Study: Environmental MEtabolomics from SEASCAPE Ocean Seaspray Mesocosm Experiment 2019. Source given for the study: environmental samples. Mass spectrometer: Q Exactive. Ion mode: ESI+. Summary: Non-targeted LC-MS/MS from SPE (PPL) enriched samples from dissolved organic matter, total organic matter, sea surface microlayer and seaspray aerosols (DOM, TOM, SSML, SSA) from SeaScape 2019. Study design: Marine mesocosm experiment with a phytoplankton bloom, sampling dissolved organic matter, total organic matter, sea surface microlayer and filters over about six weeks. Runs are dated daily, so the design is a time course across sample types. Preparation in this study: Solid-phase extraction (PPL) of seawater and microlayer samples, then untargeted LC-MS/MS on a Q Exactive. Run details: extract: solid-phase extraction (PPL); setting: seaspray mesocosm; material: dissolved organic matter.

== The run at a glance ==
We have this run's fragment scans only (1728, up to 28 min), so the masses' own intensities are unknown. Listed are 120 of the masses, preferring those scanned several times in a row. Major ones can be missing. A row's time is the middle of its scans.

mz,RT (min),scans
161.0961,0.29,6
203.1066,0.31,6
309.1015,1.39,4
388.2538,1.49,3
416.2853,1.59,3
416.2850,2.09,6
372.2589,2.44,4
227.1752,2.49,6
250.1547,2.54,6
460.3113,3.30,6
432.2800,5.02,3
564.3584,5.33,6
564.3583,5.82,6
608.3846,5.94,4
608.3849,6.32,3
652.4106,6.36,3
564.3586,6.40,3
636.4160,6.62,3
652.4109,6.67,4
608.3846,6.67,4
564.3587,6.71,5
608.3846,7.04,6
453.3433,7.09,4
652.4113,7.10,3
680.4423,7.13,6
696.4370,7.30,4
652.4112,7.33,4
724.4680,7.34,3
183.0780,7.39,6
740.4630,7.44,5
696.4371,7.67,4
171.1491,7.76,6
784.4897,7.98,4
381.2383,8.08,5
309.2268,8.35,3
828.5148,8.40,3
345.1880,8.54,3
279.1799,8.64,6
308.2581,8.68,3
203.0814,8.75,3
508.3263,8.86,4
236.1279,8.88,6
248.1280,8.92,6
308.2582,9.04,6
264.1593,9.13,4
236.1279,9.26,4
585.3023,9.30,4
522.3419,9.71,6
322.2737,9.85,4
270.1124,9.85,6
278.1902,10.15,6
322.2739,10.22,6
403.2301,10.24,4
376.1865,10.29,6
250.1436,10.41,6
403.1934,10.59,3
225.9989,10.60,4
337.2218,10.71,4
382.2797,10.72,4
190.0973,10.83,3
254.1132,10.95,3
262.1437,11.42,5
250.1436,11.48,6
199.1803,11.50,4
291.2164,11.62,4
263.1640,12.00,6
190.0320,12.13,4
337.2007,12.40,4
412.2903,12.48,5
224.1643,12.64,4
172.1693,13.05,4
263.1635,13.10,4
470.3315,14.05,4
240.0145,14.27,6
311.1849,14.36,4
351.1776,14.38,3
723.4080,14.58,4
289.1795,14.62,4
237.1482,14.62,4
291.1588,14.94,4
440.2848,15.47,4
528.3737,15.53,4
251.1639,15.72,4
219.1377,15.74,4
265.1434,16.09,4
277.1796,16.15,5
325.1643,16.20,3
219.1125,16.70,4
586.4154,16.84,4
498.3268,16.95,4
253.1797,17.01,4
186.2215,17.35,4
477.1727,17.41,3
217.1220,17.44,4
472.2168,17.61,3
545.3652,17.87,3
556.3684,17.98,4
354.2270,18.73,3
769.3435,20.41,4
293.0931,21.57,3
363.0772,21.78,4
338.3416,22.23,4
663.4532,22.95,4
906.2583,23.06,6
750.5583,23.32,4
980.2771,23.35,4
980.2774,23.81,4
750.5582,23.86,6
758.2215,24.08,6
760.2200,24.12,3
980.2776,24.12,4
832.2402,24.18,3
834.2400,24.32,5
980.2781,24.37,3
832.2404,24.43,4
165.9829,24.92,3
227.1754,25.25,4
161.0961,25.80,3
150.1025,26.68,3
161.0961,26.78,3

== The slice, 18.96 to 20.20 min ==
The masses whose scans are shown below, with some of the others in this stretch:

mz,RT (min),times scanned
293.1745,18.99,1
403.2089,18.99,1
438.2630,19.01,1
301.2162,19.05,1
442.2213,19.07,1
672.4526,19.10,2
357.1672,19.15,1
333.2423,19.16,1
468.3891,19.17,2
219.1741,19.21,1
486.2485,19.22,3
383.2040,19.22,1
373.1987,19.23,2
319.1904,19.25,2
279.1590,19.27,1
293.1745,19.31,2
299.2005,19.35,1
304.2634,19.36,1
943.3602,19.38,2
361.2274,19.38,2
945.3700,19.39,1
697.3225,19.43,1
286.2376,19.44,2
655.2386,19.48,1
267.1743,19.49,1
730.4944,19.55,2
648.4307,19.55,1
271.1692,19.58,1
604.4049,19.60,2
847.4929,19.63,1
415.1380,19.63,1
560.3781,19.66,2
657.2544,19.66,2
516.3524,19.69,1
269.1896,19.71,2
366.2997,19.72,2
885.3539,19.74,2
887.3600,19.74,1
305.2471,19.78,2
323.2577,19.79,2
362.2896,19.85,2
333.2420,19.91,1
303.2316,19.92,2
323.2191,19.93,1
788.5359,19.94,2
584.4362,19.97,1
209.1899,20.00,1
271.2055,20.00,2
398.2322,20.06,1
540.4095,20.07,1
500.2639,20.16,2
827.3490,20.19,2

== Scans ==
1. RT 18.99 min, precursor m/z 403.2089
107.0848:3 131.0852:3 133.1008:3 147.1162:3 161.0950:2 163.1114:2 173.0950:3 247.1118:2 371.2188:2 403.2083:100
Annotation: Tentative composition C21H32NaO6+. Confidence 0.68.
Peak assignments: 403.2083: C21H32NaO6+ precursor; 247.1118: C18H15O+; 173.0950: C12H13O+; 163.1114: C11H15O+; 161.0950: C11H13O+; 147.1162: C11H15+; 133.1008: C10H13+; 131.0852: C10H11+; 107.0848: C8H11+
Chance of each structure for C21H32O6 [M+Na]+: 20% COC(=O)C1CCCC2C(C)(CC(O)C3=CC(=O)OC3)C(C)CC(O)C12C; 80% not listed

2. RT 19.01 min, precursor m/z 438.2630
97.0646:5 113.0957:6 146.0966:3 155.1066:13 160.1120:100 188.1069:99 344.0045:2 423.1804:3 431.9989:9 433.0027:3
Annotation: Tentative composition C27H36NO4+. Confidence 0.66.
Peak assignments: 188.1069: C12H14NO+; 160.1120: C11H14N+; 155.1066: C9H15O2+; 113.0957: C7H13O+; 97.0646: C6H9O+

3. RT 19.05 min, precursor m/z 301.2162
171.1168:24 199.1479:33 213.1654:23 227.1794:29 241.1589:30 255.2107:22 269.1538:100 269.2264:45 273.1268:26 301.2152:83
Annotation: Composition C20H29O2+; not identified further. Confidence 0.99.
Peak assignments: 301.2152: C20H29O2+ precursor; 255.2107: C19H27+ (CH2O2 lost); 241.1589: C17H21O+ (C3H8O lost); 227.1794: C17H23+ (C3H6O2 lost); 199.1479: C15H19+; 171.1168: C13H15+
Chance of each structure for C20H28O2 [M+H]+: 10% dehydroabietic acid, CC(C)c1ccc2c(c1)CCC1C(C)(C(=O)O)CCCC21C; 90% not listed

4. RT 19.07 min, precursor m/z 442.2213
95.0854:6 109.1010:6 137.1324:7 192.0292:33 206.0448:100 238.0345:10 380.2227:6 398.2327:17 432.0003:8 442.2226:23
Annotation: Likely formula C25H31NO6 ([M+H]+, ion C25H32NO6+). Confidence 0.86.
Peak assignments: 442.2226: C25H32NO6+ precursor; 398.2327: C24H32NO4+ (CO2 lost); 238.0345: C10H8NO6+; 206.0448: C10H8NO4+; 192.0292: C9H6NO4+; 137.1324: C10H17+; 109.1010: C8H13+; 95.0854: C7H11+

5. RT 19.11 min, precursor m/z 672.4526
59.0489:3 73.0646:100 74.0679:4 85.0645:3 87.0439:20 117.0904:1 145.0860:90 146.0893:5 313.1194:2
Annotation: Likely formula C32H62O13 ([M+NH4]+, ion C32H66NO13+). Confidence 0.88.
Peak assignments: 145.0860: C7H13O3+; 87.0439: C4H7O2+; 73.0646: C4H9O+

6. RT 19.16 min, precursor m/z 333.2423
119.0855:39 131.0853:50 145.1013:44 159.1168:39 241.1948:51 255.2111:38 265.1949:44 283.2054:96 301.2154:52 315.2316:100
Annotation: Composition C21H33O3+; not identified further. Confidence 1.00.
Peak assignments: 315.2316: C21H31O2+ (H2O lost); 301.2154: C20H29O2+ (CH4O lost); 283.2054: C20H27O+; 265.1949: C20H25+; 255.2111: C19H27+ (C2H6O3 lost); 241.1948: C18H25+ (C3H8O3 lost); 159.1168: C12H15+; 145.1013: C11H13+; 131.0853: C10H11+; 119.0855: C9H11+

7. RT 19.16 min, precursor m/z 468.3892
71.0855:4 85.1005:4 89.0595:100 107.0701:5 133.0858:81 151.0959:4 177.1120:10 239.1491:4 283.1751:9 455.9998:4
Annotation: Likely formula C24H50O7 ([M+NH4]+, ion C24H54NO7+). Confidence 0.83. Likely class: Organooxygen compounds.
Peak assignments: 283.1751: C12H27O7+; 239.1491: C10H23O6+; 151.0959: C6H15O4+; 107.0701: C4H11O3+
Chance of each structure for C24H50O7 [M+NH4]+: 38% Hexaethylene glycol monododecyl ether, CCCCCCCCCCCCOCCOCCOCCOCCOCCOCCO; 5% CCCCCCCCCCC(C)OCCOCCOCCOCCOCCOCCO (in silico); 57% not listed

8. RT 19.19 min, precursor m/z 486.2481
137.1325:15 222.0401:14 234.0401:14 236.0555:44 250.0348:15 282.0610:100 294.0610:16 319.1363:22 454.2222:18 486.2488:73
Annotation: Likely formula C27H35NO7 ([M+H]+, ion C27H36NO7+). Confidence 0.89.
Peak assignments: 486.2488: C27H36NO7+ precursor; 454.2222: C26H32NO6+ (CH4O lost); 294.0610: C13H12NO7+; 282.0610: C12H12NO7+; 250.0348: C11H8NO6+; 236.0555: C11H10NO5+; 234.0401: C11H8NO5+; 222.0401: C10H8NO5+; 137.1325: C10H17+

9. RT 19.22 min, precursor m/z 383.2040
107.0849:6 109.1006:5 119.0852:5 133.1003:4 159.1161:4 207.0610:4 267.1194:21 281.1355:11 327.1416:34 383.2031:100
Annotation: [M+Na]+ of C18H32O7, probably Tributyl citrate, CCCCOC(=O)CC(O)(CC(=O)OCCCC)C(=O)OCCCC. Confidence 0.85.
Peak assignments: 383.2031: C18H32NaO7+ precursor; 327.1416: C14H24NaO7+ (C4H8 lost); 281.1355: C13H22NaO5+; 267.1194: C12H20NaO5+; 159.1161: C12H15+; 133.1003: C10H13+; 119.0852: C9H11+; 109.1006: C8H13+; 107.0849: C8H11+
Chance of each structure for C18H32O7 [M+Na]+: 85% Tributyl citrate, CCCCOC(=O)CC(O)(CC(=O)OCCCC)C(=O)OCCCC; 6% tris(2-methylpropyl) 2-hydroxypropane-1,2,3-tricarboxylate, CC(C)COC(=O)CC(O)(CC(=O)OCC(C)C)C(=O)OCC(C)C; 9% not listed

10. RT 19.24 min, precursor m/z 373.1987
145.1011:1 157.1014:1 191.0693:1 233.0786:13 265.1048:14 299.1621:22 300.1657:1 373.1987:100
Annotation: Likely formula C20H30O5 ([M+Na]+, ion C20H30NaO5+). Confidence 0.80.
Peak assignments: 373.1987: C20H30NaO5+ precursor; 299.1621: C17H24NaO3+ (C3H6O2 lost); 265.1048: C12H18NaO5+; 233.0786: C11H14NaO4+

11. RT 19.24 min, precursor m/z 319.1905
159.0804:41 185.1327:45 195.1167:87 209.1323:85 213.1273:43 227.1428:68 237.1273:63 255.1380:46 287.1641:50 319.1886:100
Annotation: Composition C19H27O4+; not identified further. Confidence 1.00.
Peak assignments: 319.1886: C19H27O4+ precursor; 287.1641: C18H23O3+ (CH4O lost); 255.1380: C17H19O2+; 237.1273: C17H17O+; 227.1428: C16H19O+ (C3H8O3 lost); 213.1273: C15H17O+; 209.1323: C16H17+; 185.1327: C14H17+; 159.0804: C11H11O+

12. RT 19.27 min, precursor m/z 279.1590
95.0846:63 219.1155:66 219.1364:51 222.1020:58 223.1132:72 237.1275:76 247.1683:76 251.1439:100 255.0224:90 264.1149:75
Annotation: Composition C16H23O4+; not identified further. This scan alone may not settle the call.

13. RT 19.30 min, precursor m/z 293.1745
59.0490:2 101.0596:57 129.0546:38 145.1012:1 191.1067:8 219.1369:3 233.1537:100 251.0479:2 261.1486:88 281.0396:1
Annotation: Likely formula C17H24O4 ([M+H]+, ion C17H25O4+). Confidence 0.99.
Peak assignments: 261.1486: C16H21O3+ (CH4O lost); 233.1537: C15H21O2+ (C2H4O2 lost); 191.1067: C12H15O2+; 129.0546: C6H9O3+; 101.0596: C5H9O2+
Chance of each structure for C17H24O4 [M+H]+: 11% COC(=O)CCCC(=O)c1cc(C(C)C)c(OC)cc1C; 6% methyl 5-(4-ethoxy-2,3,6-trimethylphenyl)-5-oxopentanoate, CCOc1cc(C)c(C(=O)CCCC(=O)OC)c(C)c1C; 83% not listed

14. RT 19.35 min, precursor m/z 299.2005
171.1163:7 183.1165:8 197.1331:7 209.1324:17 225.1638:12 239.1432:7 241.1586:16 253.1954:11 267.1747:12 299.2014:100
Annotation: Composition C20H27O2+; not identified further. Confidence 0.99.
Peak assignments: 299.2014: C20H27O2+ precursor; 267.1747: C19H23O+ (CH4O lost); 253.1954: C19H25+ (CH2O2 lost); 241.1586: C17H21O+ (C3H6O lost); 239.1432: C17H19O+ (C3H8O lost); 225.1638: C17H21+ (C3H6O2 lost); 209.1324: C16H17+ (C4H10O2 lost); 197.1331: C15H17+; 183.1165: C14H15+; 171.1163: C13H15+

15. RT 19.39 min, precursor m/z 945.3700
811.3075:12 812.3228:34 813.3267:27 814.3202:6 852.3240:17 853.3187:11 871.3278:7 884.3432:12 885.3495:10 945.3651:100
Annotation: Neutral losses: C2H4O2 to 885.3495, C5H8O4 to 813.3267. No confident formula. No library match.

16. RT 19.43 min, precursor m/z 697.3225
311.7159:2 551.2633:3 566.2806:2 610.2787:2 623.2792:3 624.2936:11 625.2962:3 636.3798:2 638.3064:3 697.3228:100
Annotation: Neutral losses: C6H10O4 to 551.2633. No confident formula. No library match.

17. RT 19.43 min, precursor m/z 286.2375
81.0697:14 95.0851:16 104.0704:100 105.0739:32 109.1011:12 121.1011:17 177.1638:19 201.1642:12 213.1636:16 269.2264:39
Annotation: Composition C16H32NO3+; not identified further. Confidence 0.97.
Peak assignments: 201.1642: C15H21+; 177.1638: C13H21+; 121.1011: C9H13+; 109.1011: C8H13+; 104.0704: C4H10NO2+; 95.0851: C7H11+; 81.0697: C6H9+

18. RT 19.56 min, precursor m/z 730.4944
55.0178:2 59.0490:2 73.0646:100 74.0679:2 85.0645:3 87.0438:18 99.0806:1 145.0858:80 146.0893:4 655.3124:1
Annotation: Tentative composition C35H72NO14+. Confidence 0.50.
Peak assignments: 145.0858: C7H13O3+; 87.0438: C4H7O2+; 73.0646: C4H9O+

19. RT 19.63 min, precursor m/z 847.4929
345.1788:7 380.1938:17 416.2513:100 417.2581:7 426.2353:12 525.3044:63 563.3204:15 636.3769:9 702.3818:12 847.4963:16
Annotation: Likely formula C44H68N6O9 ([M+Na]+, ion C44H68N6NaO9+). Confidence 0.80.
Peak assignments: 847.4963: C44H68N6NaO9+ precursor; 702.3818: C37H53N5NaO7+; 636.3769: C38H51N3NaO4+; 416.2513: C21H35N3NaO4+; 380.1938: C20H27N3NaO3+

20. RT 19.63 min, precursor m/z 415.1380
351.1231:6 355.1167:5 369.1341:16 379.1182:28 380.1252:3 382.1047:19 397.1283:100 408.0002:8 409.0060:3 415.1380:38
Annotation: Likely formula C22H22O8 ([M+H]+, ion C22H23O8+). Confidence 0.96.
Peak assignments: 415.1380: C22H23O8+ precursor; 397.1283: C22H21O7+ (H2O lost); 382.1047: C21H18O7+•; 379.1182: C22H19O6+ (2 H2O lost); 355.1167: C20H19O6+ (C2H4O2 lost); 351.1231: C21H19O5+ (CH2O2 + H2O lost)

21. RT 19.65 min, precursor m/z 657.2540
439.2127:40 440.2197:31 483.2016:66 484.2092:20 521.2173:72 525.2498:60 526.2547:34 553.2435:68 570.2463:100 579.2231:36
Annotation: Likely formula C35H36N4O9 ([M+H]+, ion C35H37N4O9+). Confidence 0.96. Likely class: Tetrapyrroles and derivatives.
Peak assignments: 579.2231: C33H31N4O6+ (C2H6O3 lost); 525.2498: C31H33N4O4+; 439.2127: C27H27N4O2+

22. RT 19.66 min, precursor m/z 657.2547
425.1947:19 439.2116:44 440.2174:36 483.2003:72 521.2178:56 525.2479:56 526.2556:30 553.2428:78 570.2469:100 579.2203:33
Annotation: Likely formula C35H36N4O9 ([M+H]+, ion C35H37N4O9+). Confidence 0.93. Likely class: Tetrapyrroles and derivatives.
Peak assignments: 579.2203: C30H33N3O9+•; 570.2469: C34H36NO7+ (CHN3O2 lost); 526.2556: C31H34N4O4+•; 440.2174: C24H30N3O5+; 425.1947: C25H29O6+

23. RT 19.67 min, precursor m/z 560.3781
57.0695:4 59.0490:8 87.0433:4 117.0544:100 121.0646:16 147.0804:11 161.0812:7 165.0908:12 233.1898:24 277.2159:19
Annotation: Likely formula C29H50O9 ([M+NH4]+, ion C29H54NO9+). Confidence 0.99. Likely class: Benzene and substituted derivatives.
Peak assignments: 277.2159: C18H29O2+; 233.1898: C16H25O+; 165.0908: C10H13O2+; 161.0812: C7H13O4+; 147.0804: C10H11O+; 121.0646: C8H9O+; 117.0544: C5H9O3+; 87.0433: C4H7O2+; 59.0490: C3H7O+
Chance of each structure for C29H50O9 [M+NH4]+: 22% COC(=O)COCCOCCOCCOCCOCCOCCOc1ccc(C(C)(C)CC(C)(C)C)cc1 (in silico); 4% CCCCCCCCc1ccc(OCCOCCOCCOCCOCCOCCOCC(=O)OC)cc1; 74% not listed

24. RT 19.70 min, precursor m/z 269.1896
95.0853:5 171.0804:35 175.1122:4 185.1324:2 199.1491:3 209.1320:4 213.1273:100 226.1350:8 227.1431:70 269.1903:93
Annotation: Composition C19H25O+; not identified further. Confidence 1.00.
Peak assignments: 269.1903: C19H25O+ precursor; 227.1431: C16H19O+ (C3H6 lost); 213.1273: C15H17O+ (C4H8 lost); 209.1320: C16H17+ (C3H8O lost); 171.0804: C12H11O+ (C7H14 lost); 95.0853: C7H11+

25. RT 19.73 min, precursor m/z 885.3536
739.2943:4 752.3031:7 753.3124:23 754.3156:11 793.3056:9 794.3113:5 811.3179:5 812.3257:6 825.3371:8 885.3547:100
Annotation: Neutral losses: C5H8O4 to 753.3124, C6H10O4 to 739.2943. No confident formula. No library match.

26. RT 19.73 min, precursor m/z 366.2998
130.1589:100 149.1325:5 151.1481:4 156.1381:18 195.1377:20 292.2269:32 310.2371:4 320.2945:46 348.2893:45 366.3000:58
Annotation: Likely formula C22H39NO3 ([M+H]+, ion C22H40NO3+). Confidence 0.91.
Peak assignments: 366.3000: C22H40NO3+ precursor; 348.2893: C22H38NO2+ (H2O lost); 320.2945: C21H38NO+ (CH2O2 lost); 292.2269: C18H30NO2+ (C4H10O lost); 195.1377: C12H19O2+; 156.1381: C9H18NO+; 151.1481: C11H19+; 149.1325: C11H17+; 130.1589: C8H20N+

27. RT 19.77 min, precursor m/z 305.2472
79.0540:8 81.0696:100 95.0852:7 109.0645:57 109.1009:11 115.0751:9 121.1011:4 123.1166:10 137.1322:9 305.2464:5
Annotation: Composition C20H33O2+; not identified further. Confidence 1.00.
Peak assignments: 305.2464: C20H33O2+ precursor; 137.1322: C10H17+; 123.1166: C9H15+; 121.1011: C9H13+; 115.0751: C6H11O2+; 109.1009: C8H13+; 109.0645: C7H9O+; 95.0852: C7H11+; 81.0696: C6H9+; 79.0540: C6H7+

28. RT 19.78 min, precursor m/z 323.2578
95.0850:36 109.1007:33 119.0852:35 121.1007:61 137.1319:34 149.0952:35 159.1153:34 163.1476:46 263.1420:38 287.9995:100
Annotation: Composition C20H35O3+; not identified further. Confidence 0.91.
Peak assignments: 163.1476: C12H19+; 149.0952: C10H13O+; 137.1319: C10H17+; 121.1007: C9H13+; 119.0852: C9H11+; 109.1007: C8H13+; 95.0850: C7H11+
Chance of each structure for C20H34O3 [M+H]+: 9% Cyclooctatin, CC(C)C1CCC2(C)CC3C(CO)CC(O)C3C(C)(O)CC=C12; 4% CC1(C)CC(O)CC2(C)C1C(O)CC13CC(CCC12)C(C)(O)C3; 3% CC1=CCCC2(C)OC2C(O)CC(C)(O)C=CC(C(C)C)CC1; 84% not listed

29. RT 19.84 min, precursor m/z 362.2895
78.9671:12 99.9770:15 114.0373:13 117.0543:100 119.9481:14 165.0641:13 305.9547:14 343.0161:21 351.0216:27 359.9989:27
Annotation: Tentative composition C19H40NO5+. This scan alone may not settle the call.

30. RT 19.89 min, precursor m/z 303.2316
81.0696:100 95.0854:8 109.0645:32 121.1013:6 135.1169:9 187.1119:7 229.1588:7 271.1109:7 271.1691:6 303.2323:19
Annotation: Composition C20H31O2+; not identified further. Confidence 0.99.
Peak assignments: 303.2323: C20H31O2+ precursor; 229.1588: C16H21O+ (C4H10O lost); 187.1119: C13H15O+; 135.1169: C10H15+; 121.1013: C9H13+; 109.0645: C7H9O+; 95.0854: C7H11+; 81.0696: C6H9+

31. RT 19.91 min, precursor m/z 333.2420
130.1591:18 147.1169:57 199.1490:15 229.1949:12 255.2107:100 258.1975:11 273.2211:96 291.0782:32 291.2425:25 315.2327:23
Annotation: Likely formula C21H32O3 ([M+H]+, ion C21H33O3+). Confidence 0.84. Likely class: Prenol lipids.
Peak assignments: 273.2211: C19H29O+ (C2H4O2 lost); 258.1975: C18H26O+•; 255.2107: C19H27+ (C2H6O3 lost); 229.1949: C17H25+; 147.1169: C11H15+

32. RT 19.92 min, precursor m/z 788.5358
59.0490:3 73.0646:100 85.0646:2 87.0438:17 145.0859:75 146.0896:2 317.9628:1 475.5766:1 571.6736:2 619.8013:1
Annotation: Low-mass fragments fit 145.0859 C7H13O3+, 87.0438 C4H7O2+, 73.0646 C4H9O+. No confident formula. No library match.

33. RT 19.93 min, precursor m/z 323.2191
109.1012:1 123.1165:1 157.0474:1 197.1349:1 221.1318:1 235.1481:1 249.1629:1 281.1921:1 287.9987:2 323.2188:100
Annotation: Low-mass fragments fit 123.1165 C9H15+, 109.1012 C8H13+. No confident formula. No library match.

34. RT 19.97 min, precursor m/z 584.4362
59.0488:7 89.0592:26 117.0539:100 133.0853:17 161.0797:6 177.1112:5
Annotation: [M+NH4]+ of C29H58O10; a weak lead is CCCCCCCCCCCCOCCOCCOCCOCCOCCOCCOCCOCC(=O)OC or something close to it. Confidence 0.62. Likely class: Carboxylic acids and derivatives.
Peak assignments: 177.1112: C8H17O4+; 161.0797: C7H13O4+; 133.0853: C6H13O3+; 117.0539: C5H9O3+; 89.0592: C4H9O2+; 59.0488: C3H7O+

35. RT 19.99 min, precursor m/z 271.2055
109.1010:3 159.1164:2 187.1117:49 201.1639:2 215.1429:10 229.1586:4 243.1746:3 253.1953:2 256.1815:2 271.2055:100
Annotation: Composition C19H27O+; not identified further. Confidence 1.00.
Peak assignments: 271.2055: C19H27O+ precursor; 243.1746: C17H23O+ (C2H4 lost); 229.1586: C16H21O+ (C3H6 lost); 215.1429: C15H19O+ (C4H8 lost); 187.1117: C13H15O+ (C6H12 lost); 159.1164: C12H15+; 109.1010: C8H13+

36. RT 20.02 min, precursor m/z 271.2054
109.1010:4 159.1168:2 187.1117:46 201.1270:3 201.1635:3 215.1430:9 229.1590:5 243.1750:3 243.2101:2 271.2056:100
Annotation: Composition C19H27O+; not identified further. Confidence 1.00.
Peak assignments: 271.2056: C19H27O+ precursor; 243.2101: C18H27+ (CO lost); 229.1590: C16H21O+ (C3H6 lost); 215.1430: C15H19O+ (C4H8 lost); 201.1635: C15H21+ (C4H6O lost); 201.1270: C14H17O+ (C5H10 lost); 187.1117: C13H15O+ (C6H12 lost); 159.1168: C12H15+; 109.1010: C8H13+

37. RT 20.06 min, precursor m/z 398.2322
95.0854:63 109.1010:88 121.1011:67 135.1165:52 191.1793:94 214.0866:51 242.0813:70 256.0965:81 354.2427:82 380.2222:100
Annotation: Composition C24H32NO4+; not identified further. Confidence 0.99.
Peak assignments: 380.2222: C24H30NO3+ (H2O lost); 354.2427: C23H32NO2+ (CO2 lost); 256.0965: C15H14NO3+; 242.0813: C14H12NO3+; 214.0866: C13H12NO2+; 191.1793: C14H23+; 135.1165: C10H15+; 121.1011: C9H13+; 109.1010: C8H13+; 95.0854: C7H11+

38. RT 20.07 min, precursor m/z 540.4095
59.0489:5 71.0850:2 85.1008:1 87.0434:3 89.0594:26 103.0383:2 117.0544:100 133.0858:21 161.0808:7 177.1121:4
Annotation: Likely CCCCCCCCCCCCOCCOCCOCCOCCOCCOCCOCC(=O)OC or a close isomer (C27H54O9, [M+NH4]+). Confidence 0.76. Likely class: Carboxylic acids and derivatives.
Peak assignments: 161.0808: C7H13O4+; 133.0858: C6H13O3+; 117.0544: C5H9O3+; 89.0594: C4H9O2+; 59.0489: C3H7O+

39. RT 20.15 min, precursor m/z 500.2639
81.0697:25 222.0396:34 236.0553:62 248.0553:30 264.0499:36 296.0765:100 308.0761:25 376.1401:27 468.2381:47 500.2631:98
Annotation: Likely formula C28H37NO7 ([M+H]+, ion C28H38NO7+). Confidence 0.93.
Peak assignments: 500.2631: C28H38NO7+ precursor; 468.2381: C27H34NO6+ (CH4O lost); 308.0761: C14H14NO7+; 296.0765: C13H14NO7+; 264.0499: C12H10NO6+; 248.0553: C12H10NO5+; 236.0553: C11H10NO5+; 222.0396: C10H8NO5+; 81.0697: C6H9+

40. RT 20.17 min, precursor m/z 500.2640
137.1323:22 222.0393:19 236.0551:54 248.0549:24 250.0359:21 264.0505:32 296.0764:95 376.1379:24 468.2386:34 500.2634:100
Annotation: Likely formula C28H37NO7 ([M+H]+, ion C28H38NO7+). Confidence 0.93.
Peak assignments: 500.2634: C28H38NO7+ precursor; 468.2386: C27H34NO6+ (CH4O lost); 376.1379: C19H22NO7+; 296.0764: C13H14NO7+; 264.0505: C12H10NO6+; 248.0549: C12H10NO5+; 236.0551: C11H10NO5+; 222.0393: C10H8NO5+; 137.1323: C10H17+

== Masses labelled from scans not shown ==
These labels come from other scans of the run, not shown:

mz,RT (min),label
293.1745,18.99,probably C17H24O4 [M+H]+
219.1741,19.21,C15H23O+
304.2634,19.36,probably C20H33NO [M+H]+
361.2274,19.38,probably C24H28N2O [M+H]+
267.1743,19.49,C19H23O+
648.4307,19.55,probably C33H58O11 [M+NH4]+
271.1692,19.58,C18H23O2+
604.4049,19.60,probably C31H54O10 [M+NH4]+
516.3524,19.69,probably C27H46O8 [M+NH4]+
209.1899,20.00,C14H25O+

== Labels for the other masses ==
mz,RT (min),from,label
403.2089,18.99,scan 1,tentatively C21H32NaO6+
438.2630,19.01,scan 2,tentatively C27H36NO4+
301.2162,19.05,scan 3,C20H29O2+
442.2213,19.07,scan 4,probably C25H31NO6 [M+H]+
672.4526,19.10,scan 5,probably C32H62O13 [M+NH4]+
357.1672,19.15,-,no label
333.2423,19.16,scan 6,C21H33O3+
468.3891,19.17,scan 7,probably C24H50O7 [M+NH4]+
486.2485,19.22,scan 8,probably C27H35NO7 [M+H]+
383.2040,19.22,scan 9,"likely Tributyl citrate, C18H32O7 [M+Na]+, usually a lab contaminant"
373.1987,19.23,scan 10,probably C20H30O5 [M+Na]+
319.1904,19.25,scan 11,C19H27O4+
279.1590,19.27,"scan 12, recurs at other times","probably C16H23O4+ (perhaps background, or a peak's tail)"
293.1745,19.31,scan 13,probably C17H24O4 [M+H]+
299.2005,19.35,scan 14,C20H27O2+
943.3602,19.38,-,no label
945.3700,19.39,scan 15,no label
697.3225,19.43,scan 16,no label
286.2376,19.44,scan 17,C16H32NO3+
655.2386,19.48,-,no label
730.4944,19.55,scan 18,tentatively C35H72NO14+
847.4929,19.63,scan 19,probably C44H68N6O9 [M+Na]+
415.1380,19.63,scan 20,probably C22H22O8 [M+H]+
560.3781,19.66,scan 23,probably C29H50O9 [M+NH4]+
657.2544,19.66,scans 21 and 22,probably C35H36N4O9 [M+H]+
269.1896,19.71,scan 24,C19H25O+
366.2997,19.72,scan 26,probably C22H39NO3 [M+H]+
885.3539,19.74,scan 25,no label
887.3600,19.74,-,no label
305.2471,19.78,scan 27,C20H33O2+
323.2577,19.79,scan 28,C20H35O3+
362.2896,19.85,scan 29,tentatively C19H40NO5+
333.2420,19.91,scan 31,probably C21H32O3 [M+H]+
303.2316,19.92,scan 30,C20H31O2+
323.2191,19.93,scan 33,no label
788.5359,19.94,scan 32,no label
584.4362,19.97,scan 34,"tentatively CCCCCCCCCCCCOCCOCCOCCOCCOCCOCCOCCOCC(=O)OC or an isomer, C29H58O10 [M+NH4]+, usually a lab contaminant"
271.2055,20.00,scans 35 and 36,C19H27O+
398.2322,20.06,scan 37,C24H32NO4+
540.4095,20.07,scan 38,"likely CCCCCCCCCCCCOCCOCCOCCOCCOCCOCCOCC(=O)OC or an isomer, C27H54O9 [M+NH4]+, usually a lab contaminant"
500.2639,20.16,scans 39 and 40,probably C28H37NO7 [M+H]+
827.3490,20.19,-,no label